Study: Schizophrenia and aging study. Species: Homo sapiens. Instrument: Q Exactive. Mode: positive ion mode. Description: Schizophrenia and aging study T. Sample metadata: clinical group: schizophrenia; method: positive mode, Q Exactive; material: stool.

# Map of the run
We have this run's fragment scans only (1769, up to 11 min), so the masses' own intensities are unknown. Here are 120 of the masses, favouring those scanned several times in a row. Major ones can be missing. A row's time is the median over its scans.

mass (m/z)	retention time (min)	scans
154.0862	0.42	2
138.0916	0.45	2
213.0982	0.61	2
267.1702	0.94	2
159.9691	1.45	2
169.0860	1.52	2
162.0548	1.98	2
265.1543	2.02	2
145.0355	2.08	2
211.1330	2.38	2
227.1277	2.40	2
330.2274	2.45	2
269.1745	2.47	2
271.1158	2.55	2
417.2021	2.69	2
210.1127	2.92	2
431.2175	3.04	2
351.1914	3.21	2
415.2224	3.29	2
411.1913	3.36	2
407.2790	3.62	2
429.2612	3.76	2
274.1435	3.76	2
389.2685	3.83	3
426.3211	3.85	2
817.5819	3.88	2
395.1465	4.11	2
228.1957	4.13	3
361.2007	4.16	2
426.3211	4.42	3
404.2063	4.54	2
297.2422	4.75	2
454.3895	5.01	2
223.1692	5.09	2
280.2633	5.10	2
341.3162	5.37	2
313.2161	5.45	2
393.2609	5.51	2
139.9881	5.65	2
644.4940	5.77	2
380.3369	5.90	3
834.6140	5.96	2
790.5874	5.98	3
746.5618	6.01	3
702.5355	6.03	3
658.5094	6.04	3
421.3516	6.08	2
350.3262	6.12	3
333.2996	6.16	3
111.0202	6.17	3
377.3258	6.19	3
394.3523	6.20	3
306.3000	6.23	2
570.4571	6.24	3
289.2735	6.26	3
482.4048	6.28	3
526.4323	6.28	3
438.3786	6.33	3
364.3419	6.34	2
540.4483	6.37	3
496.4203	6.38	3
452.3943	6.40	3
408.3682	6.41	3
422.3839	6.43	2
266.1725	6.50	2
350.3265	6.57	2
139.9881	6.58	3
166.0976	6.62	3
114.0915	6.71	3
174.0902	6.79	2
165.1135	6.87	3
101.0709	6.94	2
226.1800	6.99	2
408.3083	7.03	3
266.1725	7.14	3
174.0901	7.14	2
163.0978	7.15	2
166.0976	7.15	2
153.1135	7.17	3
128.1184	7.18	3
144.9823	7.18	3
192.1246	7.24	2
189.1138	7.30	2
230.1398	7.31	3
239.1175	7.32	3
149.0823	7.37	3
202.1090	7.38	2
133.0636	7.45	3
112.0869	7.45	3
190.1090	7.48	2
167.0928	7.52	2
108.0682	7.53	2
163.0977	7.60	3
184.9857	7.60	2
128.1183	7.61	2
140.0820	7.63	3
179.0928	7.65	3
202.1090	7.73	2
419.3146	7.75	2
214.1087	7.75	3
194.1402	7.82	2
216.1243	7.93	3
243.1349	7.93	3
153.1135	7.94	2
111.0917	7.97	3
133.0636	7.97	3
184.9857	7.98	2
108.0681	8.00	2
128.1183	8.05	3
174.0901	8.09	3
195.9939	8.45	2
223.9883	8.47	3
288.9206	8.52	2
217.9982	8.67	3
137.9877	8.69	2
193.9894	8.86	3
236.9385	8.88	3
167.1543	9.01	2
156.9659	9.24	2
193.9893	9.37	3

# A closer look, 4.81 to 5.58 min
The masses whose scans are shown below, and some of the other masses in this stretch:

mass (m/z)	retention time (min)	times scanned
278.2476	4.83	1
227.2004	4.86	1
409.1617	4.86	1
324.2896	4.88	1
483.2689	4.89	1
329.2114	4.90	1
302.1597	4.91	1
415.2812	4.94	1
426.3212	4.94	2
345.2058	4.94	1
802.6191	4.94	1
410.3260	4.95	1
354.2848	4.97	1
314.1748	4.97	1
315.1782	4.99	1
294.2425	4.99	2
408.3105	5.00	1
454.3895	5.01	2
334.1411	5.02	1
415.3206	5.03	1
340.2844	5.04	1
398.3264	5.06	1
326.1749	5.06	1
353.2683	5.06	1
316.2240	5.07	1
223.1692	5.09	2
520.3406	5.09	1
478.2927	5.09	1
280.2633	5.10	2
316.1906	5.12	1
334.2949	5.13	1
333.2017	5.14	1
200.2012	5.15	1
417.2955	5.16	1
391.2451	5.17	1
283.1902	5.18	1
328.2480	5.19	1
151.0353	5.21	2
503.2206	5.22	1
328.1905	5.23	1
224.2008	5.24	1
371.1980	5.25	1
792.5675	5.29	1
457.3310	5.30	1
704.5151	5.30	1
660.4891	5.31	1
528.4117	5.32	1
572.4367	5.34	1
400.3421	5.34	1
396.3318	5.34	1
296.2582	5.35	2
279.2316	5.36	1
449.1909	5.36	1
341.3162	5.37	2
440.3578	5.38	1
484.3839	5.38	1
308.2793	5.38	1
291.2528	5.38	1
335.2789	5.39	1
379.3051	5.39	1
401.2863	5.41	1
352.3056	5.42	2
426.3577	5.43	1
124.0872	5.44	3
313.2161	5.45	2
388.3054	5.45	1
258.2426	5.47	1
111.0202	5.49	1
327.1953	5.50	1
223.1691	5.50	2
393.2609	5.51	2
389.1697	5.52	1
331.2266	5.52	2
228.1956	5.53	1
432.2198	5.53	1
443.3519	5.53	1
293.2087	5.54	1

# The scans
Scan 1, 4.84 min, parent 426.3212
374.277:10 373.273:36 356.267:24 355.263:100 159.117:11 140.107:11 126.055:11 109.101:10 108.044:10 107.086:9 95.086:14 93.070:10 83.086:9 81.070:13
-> Composition C24H44NO5+; not identified further. Confidence 1.00.
Assigned peaks:
  81.070 = C6H9+
  83.086 = C6H11+
  93.070 = C7H9+
  95.086 = C7H11+
  107.086 = C8H11+
  109.101 = C8H13+
  159.117 = C12H15+
  355.263 = C24H35O2+
  373.273 = C24H37O3+ loss of 2 H2O + NH3

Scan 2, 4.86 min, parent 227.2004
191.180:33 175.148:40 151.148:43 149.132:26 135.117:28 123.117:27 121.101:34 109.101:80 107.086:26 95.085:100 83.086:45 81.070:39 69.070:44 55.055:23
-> C14H27O2+; most likely C14H26O2 as [M+H]+. No structure assigned. Confidence 0.97.
Assigned peaks:
  55.055 = C4H7+ loss of C10H20O2
  69.070 = C5H9+ loss of C9H18O2
  81.070 = C6H9+ loss of C8H18O2
  83.086 = C6H11+ loss of C8H16O2
  95.085 = C7H11+ loss of C7H16O2
  107.086 = C8H11+
  109.101 = C8H13+ loss of C6H14O2
  121.101 = C9H13+
  123.117 = C9H15+ loss of C5H12O2
  149.132 = C11H17+
  151.148 = C11H19+ loss of C3H8O2
  175.148 = C13H19+
  191.180 = C14H23+ loss of 2 H2O

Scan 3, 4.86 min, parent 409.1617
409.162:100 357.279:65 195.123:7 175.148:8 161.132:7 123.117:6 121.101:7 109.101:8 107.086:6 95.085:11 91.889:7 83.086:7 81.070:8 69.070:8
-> Tentative composition C22H26NaO6+. A better scan would help confirm this.

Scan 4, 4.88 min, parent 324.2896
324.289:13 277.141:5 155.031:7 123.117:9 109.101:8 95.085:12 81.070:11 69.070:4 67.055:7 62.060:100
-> Lipid NAE 18:2 (C20H37NO2, [M+H]+); chains and positions are not fixed. Confidence 0.97.
Assigned peaks:
  62.060 = C2H8NO+
  67.055 = C5H7+
  81.070 = C6H9+
  95.085 = C7H11+
  109.101 = C8H13+
  123.117 = C9H15+
  324.289 = precursor

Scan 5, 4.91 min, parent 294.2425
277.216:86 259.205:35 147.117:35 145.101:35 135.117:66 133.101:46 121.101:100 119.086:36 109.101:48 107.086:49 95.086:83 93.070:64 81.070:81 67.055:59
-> Composition C18H32NO2+; not identified further. Confidence 0.97.
Assigned peaks:
  67.055 = C5H7+
  81.070 = C6H9+
  93.070 = C7H9+
  95.086 = C7H11+ loss of C11H21NO2
  107.086 = C8H11+ loss of C10H21NO2
  109.101 = C8H13+ loss of C10H19NO2
  119.086 = C9H11+ loss of C9H21NO2
  121.101 = C9H13+ loss of C9H19NO2
  133.101 = C10H13+ loss of C8H19NO2
  135.117 = C10H15+ loss of C8H17NO2
  145.101 = C11H13+
  147.117 = C11H15+ loss of C7H17NO2
  259.205 = C18H27O+ loss of H2O + NH3
  277.216 = C18H29O2+ loss of NH3

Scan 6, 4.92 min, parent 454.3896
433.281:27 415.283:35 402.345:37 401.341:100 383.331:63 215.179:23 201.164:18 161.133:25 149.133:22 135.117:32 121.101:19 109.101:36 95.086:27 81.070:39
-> C27H52NO4+; most likely C27H48O4 as [M+NH4]+. No structure assigned. Confidence 0.91. Likely class: Steroids and steroid derivatives.
Assigned peaks:
  81.070 = C6H9+
  95.086 = C7H11+
  109.101 = C8H13+
  121.101 = C9H13+
  135.117 = C10H15+
  149.133 = C11H17+
  161.133 = C12H17+
  201.164 = C15H21+
  215.179 = C16H23+
  383.331 = C27H43O+
  401.341 = C27H45O2+ loss of 2 H2O + NH3

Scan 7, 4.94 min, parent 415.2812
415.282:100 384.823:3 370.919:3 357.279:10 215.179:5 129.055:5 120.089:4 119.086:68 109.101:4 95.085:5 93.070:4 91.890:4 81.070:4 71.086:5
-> Composition C24H40NaO4+; not identified further. Confidence 0.97.
Ranked candidates for C24H40O4 [M+Na]+:
  0.14 Deoxycholic acid, CC(CCC(=O)O)C1CCC2C3CCC4CC(O)CCC4(C)C3CC(O)C12C
  0.09 ChenoDeoxyCholic acid, CC(CCC(=O)O)C1CCC2C3C(O)CC4CC(O)CCC4(C)C3CCC12C
  0.77 something else
Assigned peaks:
  71.086 = C5H11+
  81.070 = C6H9+
  93.070 = C7H9+
  95.085 = C7H11+
  109.101 = C8H13+
  119.086 = C9H11+
  129.055 = C6H9O3+
  215.179 = C16H23+
  357.279 = C24H37O2+
  415.282 = precursor

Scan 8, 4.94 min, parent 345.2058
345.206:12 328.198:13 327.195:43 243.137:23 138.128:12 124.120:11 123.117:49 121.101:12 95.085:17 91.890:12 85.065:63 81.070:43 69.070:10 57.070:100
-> Composition C21H29O4+; not identified further. Confidence 1.00.
Assigned peaks:
  57.070 = C4H9+
  69.070 = C5H9+
  81.070 = C6H9+
  85.065 = C5H9O+
  95.085 = C7H11+
  121.101 = C9H13+
  123.117 = C9H15+
  243.137 = C16H19O2+ loss of C5H10O2
  327.195 = C21H27O3+ loss of H2O
  345.206 = precursor

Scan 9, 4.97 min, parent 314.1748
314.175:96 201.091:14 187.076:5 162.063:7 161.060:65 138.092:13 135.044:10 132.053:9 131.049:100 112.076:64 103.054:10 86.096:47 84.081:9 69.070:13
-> Composition C19H24NO3+; not identified further. Confidence 1.00.
Assigned peaks:
  69.070 = C5H9+
  84.081 = C5H10N+
  86.096 = C5H12N+
  103.054 = C8H7+
  112.076 = C6H10NO+
  131.049 = C9H7O+ loss of C10H17NO2
  135.044 = C8H7O2+ loss of C11H17NO
  138.092 = C8H12NO+ loss of C11H12O2
  161.060 = C10H9O2+ loss of C9H15NO
  187.076 = C12H11O2+ loss of C7H13NO
  201.091 = C13H13O2+ loss of C6H11NO
  314.175 = precursor

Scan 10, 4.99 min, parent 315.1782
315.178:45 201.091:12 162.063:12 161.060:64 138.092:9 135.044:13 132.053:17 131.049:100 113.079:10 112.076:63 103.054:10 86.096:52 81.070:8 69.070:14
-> Composition C19H24NO3+; not identified further. The selected precursor is its M+1 isotope peak. Confidence 0.95.

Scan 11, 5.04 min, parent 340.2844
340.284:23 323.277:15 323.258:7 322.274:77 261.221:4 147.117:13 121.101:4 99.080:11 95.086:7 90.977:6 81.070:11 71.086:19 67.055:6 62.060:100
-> Composition C20H38NO3+; not identified further. Confidence 1.00.
Assigned peaks:
  62.060 = C2H8NO+
  67.055 = C5H7+
  71.086 = C5H11+
  81.070 = C6H9+
  95.086 = C7H11+
  99.080 = C6H11O+
  121.101 = C9H13+
  147.117 = C11H15+
  261.221 = C18H29O+
  322.274 = C20H36NO2+ loss of H2O
  323.258 = C20H35O3+ loss of NH3
  340.284 = precursor

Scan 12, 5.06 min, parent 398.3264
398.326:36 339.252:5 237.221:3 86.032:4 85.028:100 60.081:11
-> acylcarnitine; CAR 16:1; C23H43NO4; [M+H]+. Double-bond position and branching are not determined.
Assigned peaks:
  60.081 = C3H10N+
  85.028 = C4H5O2+
  339.252 = C20H35O4+ loss of C3H9N
  398.326 = precursor

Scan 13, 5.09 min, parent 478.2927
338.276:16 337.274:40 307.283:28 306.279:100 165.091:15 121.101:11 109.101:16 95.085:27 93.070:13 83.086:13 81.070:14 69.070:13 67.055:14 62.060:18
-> Level 3: LPE 18:2 | C23H44NO7P | [M+H]+.
Assigned peaks:
  62.060 = C2H8NO+
  67.055 = C5H7+
  69.070 = C5H9+
  81.070 = C6H9+
  83.086 = C6H11+
  93.070 = C7H9+
  95.085 = C7H11+
  109.101 = C8H13+
  121.101 = C9H13+
  165.091 = C10H13O2+
  306.279 = C20H36NO+ loss of C3H9O6P
  337.274 = C21H37O3+ loss of C2H8NO4P

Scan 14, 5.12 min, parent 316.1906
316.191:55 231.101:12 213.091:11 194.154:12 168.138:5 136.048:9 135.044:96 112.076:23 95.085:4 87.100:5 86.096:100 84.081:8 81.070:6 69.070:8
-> Formula C19H25NO3, ion [M+H]+. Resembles piperettine (O=C(CCCCC=Cc1ccc2c(c1)OCO2)N1CCCCC1) but not peak for peak; possibly an isomer.
Assigned peaks:
  81.070 = C6H9+
  84.081 = C5H10N+
  86.096 = C5H12N+
  112.076 = C6H10NO+
  135.044 = C8H7O2+ loss of C11H19NO
  194.154 = C12H20NO+ loss of C7H6O2
  213.091 = C14H13O2+ loss of C5H13NO
  231.101 = C14H15O3+ loss of C5H11N
  316.191 = precursor

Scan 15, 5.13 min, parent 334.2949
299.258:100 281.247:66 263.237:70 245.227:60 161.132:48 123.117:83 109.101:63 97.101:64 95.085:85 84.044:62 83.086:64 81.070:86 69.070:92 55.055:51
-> Composition C18H40NO4+; not identified further. Confidence 1.00.
Assigned peaks:
  55.055 = C4H7+
  69.070 = C5H9+
  81.070 = C6H9+
  83.086 = C6H11+
  95.085 = C7H11+
  97.101 = C7H13+
  109.101 = C8H13+
  123.117 = C9H15+
  161.132 = C12H17+
  245.227 = C18H29+
  263.237 = C18H31O+
  281.247 = C18H33O2+ loss of 2 H2O + NH3
  299.258 = C18H35O3+ loss of H2O + NH3

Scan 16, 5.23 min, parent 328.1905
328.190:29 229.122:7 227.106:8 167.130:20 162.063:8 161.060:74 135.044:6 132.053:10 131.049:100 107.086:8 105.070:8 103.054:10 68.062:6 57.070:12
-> Composition C20H26NO3+; not identified further. Confidence 1.00. Likely class: Benzodioxoles.
Assigned peaks:
  57.070 = C4H9+
  103.054 = C8H7+
  105.070 = C8H9+
  107.086 = C8H11+
  131.049 = C9H7O+ loss of C11H19NO2
  135.044 = C8H7O2+ loss of C12H19NO
  161.060 = C10H9O2+ loss of C10H17NO
  227.106 = C15H15O2+ loss of C5H11NO
  229.122 = C15H17O2+ loss of C5H9NO
  328.190 = precursor

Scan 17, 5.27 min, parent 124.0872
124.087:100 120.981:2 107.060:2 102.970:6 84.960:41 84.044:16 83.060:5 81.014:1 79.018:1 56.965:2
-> Tentative composition C6H10N3+. The call may need more than this one scan.

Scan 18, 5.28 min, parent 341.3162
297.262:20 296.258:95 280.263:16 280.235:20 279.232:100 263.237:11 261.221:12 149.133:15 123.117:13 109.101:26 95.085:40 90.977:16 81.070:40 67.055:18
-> Tentative composition C20H41N2O2+. A better scan would help confirm this. Confidence 0.79.
Assigned peaks:
  67.055 = C5H7+
  81.070 = C6H9+
  95.085 = C7H11+
  109.101 = C8H13+
  123.117 = C9H15+
  149.133 = C11H17+
  263.237 = C18H31O+
  280.263 = C18H34NO+ loss of C2H7NO
  296.258 = C18H34NO2+ loss of C2H7N

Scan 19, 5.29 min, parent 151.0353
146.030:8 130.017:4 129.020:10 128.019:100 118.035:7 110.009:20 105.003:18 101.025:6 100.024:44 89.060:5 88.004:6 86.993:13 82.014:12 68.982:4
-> Probably not a sample metabolite as such: magnesium adduct ion, MgC5H7N2O2+. Confidence 0.79.

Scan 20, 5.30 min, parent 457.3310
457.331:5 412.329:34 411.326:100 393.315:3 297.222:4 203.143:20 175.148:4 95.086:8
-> C29H45O4+; most likely C29H44O4 as [M+H]+. No structure assigned. Confidence 0.97.
Ranked candidates for C29H44O4 [M+H]+:
  0.18 CC1C(O)CCC2(C)C1CCC1(C)C2C(=O)C=C2C3CC(C)(C(=O)O)CCC3(C)CCC21C
  0.12 CC1(C(=O)O)CCC2(C)CCC3C(=CC(=O)C4C3(C)CCC3C(C)(C)C(O)CCC34C)C2C1
  0.09 CC1(C(=O)O)CCC2(C)CCC3(C)C(=CC(=O)C4C3CCC3C(C)(C)C(O)CCC43C)C2C1
  0.07 CC1=C2C3=CCC4C5(C)CC(O)C(O)C(C)C5CCC4(C)C3(C)CCC2(C(=O)O)CCC1C
  0.05 CC12CCC(C(=O)O)CC1C1=CC(=O)C3C4(C)CCC(O)C(C)(C)C4CCC3(C)C1(C)CC2
  0.49 something else
Assigned peaks:
  95.086 = C7H11+
  175.148 = C13H19+
  203.143 = C14H19O+
  297.222 = C21H29O+ loss of C8H16O3
  411.326 = C28H43O2+ loss of CH2O2
  457.331 = precursor

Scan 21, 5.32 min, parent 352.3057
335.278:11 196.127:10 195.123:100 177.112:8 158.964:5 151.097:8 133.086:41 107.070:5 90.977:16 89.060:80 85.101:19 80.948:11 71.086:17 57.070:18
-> [M+NH4]+ of C18H38O5; a weak lead is 2-[2-[2-(2-decoxyethoxy)ethoxy]ethoxy]ethanol, CCCCCCCCCCOCCOCCOCCOCCO or something close to it. Confidence 0.60.
Assigned peaks:
  57.070 = C4H9+
  71.086 = C5H11+
  85.101 = C6H13+
  107.070 = C4H11O3+
  151.097 = C6H15O4+
  195.123 = C8H19O5+ loss of C10H23N
  335.278 = C18H39O5+ loss of NH3

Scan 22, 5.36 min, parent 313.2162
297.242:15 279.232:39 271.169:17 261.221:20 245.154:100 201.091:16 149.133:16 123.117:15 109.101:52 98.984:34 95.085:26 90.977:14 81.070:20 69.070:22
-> C21H29O2+; most likely C21H28O2 as [M+H]+. No structure assigned. Confidence 0.77.
Ranked candidates for C21H28O2 [M+H]+:
  0.22 Avarone, CC1=CCCC2C1(C)CCC(C)C2(C)CC1=CC(=O)C=CC1=O
  0.11 CC1(C)CCCC2(C)C3=C(CCC12)CC1C(=O)C=CC(=O)C1C3
  0.07 CC1=C(CC2=CC(=O)C=CC2=O)C2(C)CCCC(C)(C)C2CC1
  0.60 something else
Assigned peaks:
  69.070 = C5H9+
  81.070 = C6H9+
  95.085 = C7H11+
  109.101 = C8H13+
  123.117 = C9H15+ loss of C12H14O2
  149.133 = C11H17+ loss of C10H12O2
  201.091 = C13H13O2+ loss of C8H16
  245.154 = C16H21O2+ loss of C5H8
  271.169 = C18H23O2+ loss of C3H6

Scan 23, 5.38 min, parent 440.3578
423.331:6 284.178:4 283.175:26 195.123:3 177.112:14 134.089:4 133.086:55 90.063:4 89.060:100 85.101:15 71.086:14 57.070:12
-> [M+NH4]+ of C22H46O7; a weak lead is CCCCCCCCCCOCCOCCOCCOCCOCCOCCO or something close to it. Confidence 0.63.
Assigned peaks:
  57.070 = C4H9+
  71.086 = C5H11+
  85.101 = C6H13+
  89.060 = C4H9O2+
  133.086 = C6H13O3+
  177.112 = C8H17O4+
  283.175 = C12H27O7+ loss of C10H23N
  423.331 = C22H47O7+ loss of NH3

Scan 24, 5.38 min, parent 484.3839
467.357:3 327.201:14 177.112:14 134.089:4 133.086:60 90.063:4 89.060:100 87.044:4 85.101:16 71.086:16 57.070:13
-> [M+NH4]+ of C24H50O8; a weak lead is CCCCCCCCCCOCCOCCOCCOCCOCCOCCOCCO or something close to it. Confidence 0.68.
Assigned peaks:
  57.070 = C4H9+
  71.086 = C5H11+
  85.101 = C6H13+
  87.044 = C4H7O2+
  89.060 = C4H9O2+
  133.086 = C6H13O3+
  177.112 = C8H17O4+
  327.201 = C14H31O8+ loss of C10H23N

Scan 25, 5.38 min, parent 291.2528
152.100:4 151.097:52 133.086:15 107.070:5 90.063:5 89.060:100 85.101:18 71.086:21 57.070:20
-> [M+H]+ of C16H34O4; a weak lead is 2-[2-(2-decoxyethoxy)ethoxy]ethanol, CCCCCCCCCCOCCOCCOCCO or something close to it. Confidence 0.53.
Assigned peaks:
  57.070 = C4H9+
  71.086 = C5H11+
  85.101 = C6H13+
  107.070 = C4H11O3+ loss of C12H24O
  151.097 = C6H15O4+ loss of C10H20

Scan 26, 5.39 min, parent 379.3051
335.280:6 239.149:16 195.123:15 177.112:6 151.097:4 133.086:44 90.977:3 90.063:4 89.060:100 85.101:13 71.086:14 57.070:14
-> [M+H]+ of C20H42O6; a weak lead is 2-[2-[2-[2-(2-decoxyethoxy)ethoxy]ethoxy]ethoxy]ethanol, CCCCCCCCCCOCCOCCOCCOCCOCCO or something close to it. Confidence 0.61.
Assigned peaks:
  57.070 = C4H9+
  71.086 = C5H11+
  85.101 = C6H13+
  89.060 = C4H9O2+
  133.086 = C6H13O3+
  177.112 = C8H17O4+
  195.123 = C8H19O5+ loss of C12H24O
  239.149 = C10H23O6+ loss of C10H20
  335.280 = C18H39O5+ loss of C2H4O

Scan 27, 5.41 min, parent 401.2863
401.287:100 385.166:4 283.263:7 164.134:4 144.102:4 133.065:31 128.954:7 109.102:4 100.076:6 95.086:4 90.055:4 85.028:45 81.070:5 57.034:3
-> Appears at about the same time as scan 26, and the two masses fit one molecule, C20H42O6, as [M+H]+ there and [M+Na]+ here. [M+Na]+ of C20H42O6; a weak lead is 2-[2-[2-[2-(2-decoxyethoxy)ethoxy]ethoxy]ethoxy]ethanol, CCCCCCCCCCOCCOCCOCCOCCOCCO or something close to it. This ion alone may not settle the call. Confidence 0.54.
Assigned peaks:
  57.034 = C3H5O+
  81.070 = C6H9+
  85.028 = C4H5O2+
  95.086 = C7H11+
  109.102 = C8H13+
  133.065 = C9H9O+
  283.263 = C18H35O2+
  401.287 = precursor

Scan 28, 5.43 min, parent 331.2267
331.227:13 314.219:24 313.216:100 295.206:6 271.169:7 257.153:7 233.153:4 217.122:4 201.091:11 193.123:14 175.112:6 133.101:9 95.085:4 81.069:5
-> [M+H]+ of C21H30O3; a weak lead is 11-Hydroxy-THC, CCCCCc1cc(O)c2c(c1)OC(C)(C)C1CCC(CO)=CC21 or something close to it. Confidence 0.69.
Ranked candidates for C21H30O3 [M+H]+:
  0.37 11-Hydroxy-THC, CCCCCc1cc(O)c2c(c1)OC(C)(C)C1CCC(CO)=CC21
  0.18 7-Hydroxycannabidiol, C=C(C)C1CCC(CO)=CC1c1c(O)cc(CCCCC)cc1O
  0.11 8-Hydroxy-delta-9-THC, CCCCCc1cc(O)c2c(c1)OC(C)(C)C1CC(O)C(C)=CC21
  0.09 6beta-hydroxycannabidiol, C=C(C)C1CC(O)C(C)=CC1c1c(O)cc(CCCCC)cc1O
  0.04 CCCCCc1cc(O)c2c(c1)OC(C)(C)C1CC=C(C)C(O)C21
  0.21 something else
Assigned peaks:
  81.069 = C6H9+
  133.101 = C10H13+ loss of C11H18O3
  175.112 = C12H15O+ loss of C9H16O2
  193.123 = C12H17O2+ loss of C9H14O
  201.091 = C13H13O2+ loss of C8H18O
  217.122 = C14H17O2+ loss of C7H14O
  233.153 = C15H21O2+ loss of C6H10O
  257.153 = C17H21O2+ loss of C4H10O
  271.169 = C18H23O2+ loss of C3H8O
  295.206 = C21H27O+ loss of 2 H2O
  313.216 = C21H29O2+ loss of H2O
  331.227 = precursor

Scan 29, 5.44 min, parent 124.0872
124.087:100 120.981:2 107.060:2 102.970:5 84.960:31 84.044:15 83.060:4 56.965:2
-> Tentative composition C6H10N3+. The call may need more than this one scan.

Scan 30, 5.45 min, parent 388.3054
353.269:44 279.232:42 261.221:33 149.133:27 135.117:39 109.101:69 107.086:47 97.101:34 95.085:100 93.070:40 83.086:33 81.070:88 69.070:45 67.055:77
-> C21H42NO5+; most likely C21H38O5 as [M+NH4]+. No structure assigned. Confidence 0.98.
Assigned peaks:
  67.055 = C5H7+
  69.070 = C5H9+
  81.070 = C6H9+
  83.086 = C6H11+
  93.070 = C7H9+
  95.085 = C7H11+
  97.101 = C7H13+
  107.086 = C8H11+
  109.101 = C8H13+
  135.117 = C10H15+
  149.133 = C11H17+
  261.221 = C18H29O+
  279.232 = C18H31O2+
  353.269 = C21H37O4+ loss of H2O + NH3

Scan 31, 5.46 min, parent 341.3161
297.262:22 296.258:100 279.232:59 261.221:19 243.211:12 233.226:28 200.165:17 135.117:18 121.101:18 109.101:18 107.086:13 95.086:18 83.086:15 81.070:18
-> Tentative composition C20H41N2O2+. A better scan would help confirm this. Confidence 0.70.
Ranked candidates for C20H40N2O2 [M+H]+:
  0.27 CC(C)CCC(CC(=O)NCCCN(C)C)C1CCOC(C)(C)C1
  0.03 CC(C)CCC1(CC(=O)NCCCN(C)C)CCOC(C(C)C)C1
  0.70 something else
Assigned peaks:
  81.070 = C6H9+
  83.086 = C6H11+
  95.086 = C7H11+
  107.086 = C8H11+
  109.101 = C8H13+
  121.101 = C9H13+
  135.117 = C10H15+
  200.165 = C11H22NO2+ loss of C9H19N
  233.226 = C17H29+
  296.258 = C18H34NO2+ loss of C2H7N

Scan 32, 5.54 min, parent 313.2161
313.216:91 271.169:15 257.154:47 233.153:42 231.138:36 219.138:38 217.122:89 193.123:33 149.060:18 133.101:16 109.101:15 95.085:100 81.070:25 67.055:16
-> Comes out with scan 28, and together they fit one molecule, C21H30O3, as [M+H]+ there and [M+H-H2O]+ here. The ion is then C21H29O2+.
Assigned peaks:
  67.055 = C5H7+
  81.070 = C6H9+
  95.085 = C7H11+
  109.101 = C8H13+
  133.101 = C10H13+ loss of C11H16O2
  149.060 = C9H9O2+ loss of C12H20
  193.123 = C12H17O2+ loss of C9H12
  217.122 = C14H17O2+ loss of C7H12
  219.138 = C14H19O2+ loss of C7H10
  231.138 = C15H19O2+ loss of C6H10
  233.153 = C15H21O2+ loss of C6H8
  257.154 = C17H21O2+ loss of C4H8
  271.169 = C18H23O2+ loss of C3H6
  313.216 = precursor

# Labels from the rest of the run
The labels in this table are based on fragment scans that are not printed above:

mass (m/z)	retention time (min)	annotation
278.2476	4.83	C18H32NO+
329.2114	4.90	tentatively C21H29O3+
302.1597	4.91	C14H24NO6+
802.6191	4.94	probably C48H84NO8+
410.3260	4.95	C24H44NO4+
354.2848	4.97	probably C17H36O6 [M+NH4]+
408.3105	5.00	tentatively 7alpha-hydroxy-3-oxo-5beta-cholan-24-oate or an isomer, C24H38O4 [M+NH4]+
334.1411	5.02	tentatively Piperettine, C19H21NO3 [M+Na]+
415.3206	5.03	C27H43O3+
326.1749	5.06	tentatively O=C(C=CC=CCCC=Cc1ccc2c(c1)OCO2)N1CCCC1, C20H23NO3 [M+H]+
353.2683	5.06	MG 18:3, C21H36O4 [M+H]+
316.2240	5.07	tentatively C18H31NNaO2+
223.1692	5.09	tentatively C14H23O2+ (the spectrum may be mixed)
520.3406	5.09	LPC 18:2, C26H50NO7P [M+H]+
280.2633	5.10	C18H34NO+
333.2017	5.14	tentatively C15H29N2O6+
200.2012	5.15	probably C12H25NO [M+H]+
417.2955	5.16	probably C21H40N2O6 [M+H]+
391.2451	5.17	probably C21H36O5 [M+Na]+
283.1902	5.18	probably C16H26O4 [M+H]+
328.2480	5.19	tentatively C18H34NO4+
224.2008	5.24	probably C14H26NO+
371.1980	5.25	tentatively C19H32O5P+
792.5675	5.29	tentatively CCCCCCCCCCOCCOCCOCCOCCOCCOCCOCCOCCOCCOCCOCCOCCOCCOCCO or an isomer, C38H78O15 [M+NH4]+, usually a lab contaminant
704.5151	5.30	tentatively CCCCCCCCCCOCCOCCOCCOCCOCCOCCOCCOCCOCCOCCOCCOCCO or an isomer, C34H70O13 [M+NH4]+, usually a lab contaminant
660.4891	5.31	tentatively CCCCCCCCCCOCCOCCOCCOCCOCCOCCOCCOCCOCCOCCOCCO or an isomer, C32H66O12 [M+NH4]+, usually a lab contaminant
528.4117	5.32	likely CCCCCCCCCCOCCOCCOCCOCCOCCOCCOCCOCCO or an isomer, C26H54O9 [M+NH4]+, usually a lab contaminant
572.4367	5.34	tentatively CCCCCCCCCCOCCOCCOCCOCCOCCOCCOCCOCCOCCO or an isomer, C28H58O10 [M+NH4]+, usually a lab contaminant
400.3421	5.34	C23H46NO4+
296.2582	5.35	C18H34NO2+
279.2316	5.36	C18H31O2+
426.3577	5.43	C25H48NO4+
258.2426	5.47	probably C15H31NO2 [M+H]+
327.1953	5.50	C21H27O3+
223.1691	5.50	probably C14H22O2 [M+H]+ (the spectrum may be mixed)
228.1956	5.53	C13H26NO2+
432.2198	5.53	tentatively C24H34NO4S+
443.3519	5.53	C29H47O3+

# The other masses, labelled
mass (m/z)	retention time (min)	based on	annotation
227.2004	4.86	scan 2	probably C14H26O2 [M+H]+
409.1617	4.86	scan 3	tentatively C22H26NaO6+
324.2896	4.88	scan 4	NAE 18:2, C20H37NO2 [M+H]+
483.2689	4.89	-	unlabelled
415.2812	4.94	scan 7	C24H40NaO4+
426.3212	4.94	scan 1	C24H44NO5+
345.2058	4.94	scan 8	C21H29O4+
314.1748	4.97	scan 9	C19H24NO3+
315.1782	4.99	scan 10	perhaps an isotope peak of C19H24NO3+
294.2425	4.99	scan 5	C18H32NO2+
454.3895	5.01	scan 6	probably C27H48O4 [M+NH4]+
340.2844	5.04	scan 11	C20H38NO3+
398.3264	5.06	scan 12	CAR 16:1, C23H43NO4 [M+H]+
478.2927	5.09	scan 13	LPE 18:2, C23H44NO7P [M+H]+
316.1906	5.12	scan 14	tentatively piperettine or an isomer, C19H25NO3 [M+H]+
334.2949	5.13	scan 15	C18H40NO4+
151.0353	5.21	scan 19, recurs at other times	probably a magnesium adduct ion (perhaps background, or a peak's tail)
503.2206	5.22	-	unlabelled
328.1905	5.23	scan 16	C20H26NO3+
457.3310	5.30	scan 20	probably C29H44O4 [M+H]+
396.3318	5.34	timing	probably [M+NH4]+ of the molecule that gives 379.3051 (C20H42O6), usually a lab contaminant
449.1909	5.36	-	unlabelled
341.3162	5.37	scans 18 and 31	tentatively C20H41N2O2+
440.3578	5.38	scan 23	tentatively CCCCCCCCCCOCCOCCOCCOCCOCCOCCO or an isomer, C22H46O7 [M+NH4]+, usually a lab contaminant
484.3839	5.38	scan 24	tentatively CCCCCCCCCCOCCOCCOCCOCCOCCOCCOCCO or an isomer, C24H50O8 [M+NH4]+, usually a lab contaminant
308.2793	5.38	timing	probably [M+NH4]+ of the molecule that gives 291.2528 (tentatively 2-[2-(2-decoxyethoxy)ethoxy]ethanol or an isomer), usually a lab contaminant
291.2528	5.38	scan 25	tentatively 2-[2-(2-decoxyethoxy)ethoxy]ethanol or an isomer, C16H34O4 [M+H]+, usually a lab contaminant
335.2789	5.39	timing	probably [M+H]+ of the molecule that gives 352.3056 (C18H38O5), usually a lab contaminant
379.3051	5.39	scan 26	tentatively 2-[2-[2-[2-(2-decoxyethoxy)ethoxy]ethoxy]ethoxy]ethanol or an isomer, C20H42O6 [M+H]+, usually a lab contaminant
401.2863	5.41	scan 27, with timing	probably [M+Na]+ of the molecule that gives 379.3051 (C20H42O6), usually a lab contaminant
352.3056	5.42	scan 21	tentatively 2-[2-[2-(2-decoxyethoxy)ethoxy]ethoxy]ethanol or an isomer, C18H38O5 [M+NH4]+, usually a lab contaminant
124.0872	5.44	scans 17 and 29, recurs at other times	tentatively C6H10N3+ (perhaps background, or a peak's tail)
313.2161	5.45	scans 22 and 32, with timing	probably [M+H-H2O]+ of the molecule that gives 331.2266 (tentatively 11-Hydroxy-THC or an isomer)
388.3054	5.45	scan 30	probably C21H38O5 [M+NH4]+
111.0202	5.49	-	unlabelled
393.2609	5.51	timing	probably [M+Na]+ of the molecule that gives 388.3054 (C21H38O5)
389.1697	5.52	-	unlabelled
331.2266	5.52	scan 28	tentatively 11-Hydroxy-THC or an isomer, C21H30O3 [M+H]+
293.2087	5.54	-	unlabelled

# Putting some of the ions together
- At 5.38 min, 2 masses probably come from one molecule, tentatively 2-[2-(2-decoxyethoxy)ethoxy]ethanol or an isomer (C16H34O4), usually a lab contaminant: 291.2528 [M+H]+ and 308.2793 [M+NH4]+.
- At 5.39 min, 3 masses probably come from one molecule, tentatively 2-[2-[2-[2-(2-decoxyethoxy)ethoxy]ethoxy]ethoxy]ethanol or an isomer (C20H42O6), usually a lab contaminant: 379.3051 [M+H]+, 401.2863 [M+Na]+ and 396.3318 [M+NH4]+.
- At 5.42 min, 2 masses probably come from one molecule, tentatively 2-[2-[2-(2-decoxyethoxy)ethoxy]ethoxy]ethanol or an isomer (C18H38O5), usually a lab contaminant: 352.3056 [M+NH4]+ and 335.2789 [M+H]+.
- At 5.45 min, 2 masses probably come from one molecule, C21H38O5: 388.3054 [M+NH4]+ and 393.2609 [M+Na]+.
- At 5.52 min, 2 masses probably come from one molecule, tentatively 11-Hydroxy-THC or an isomer (C21H30O3): 331.2266 [M+H]+ and 313.2161 [M+H-H2O]+.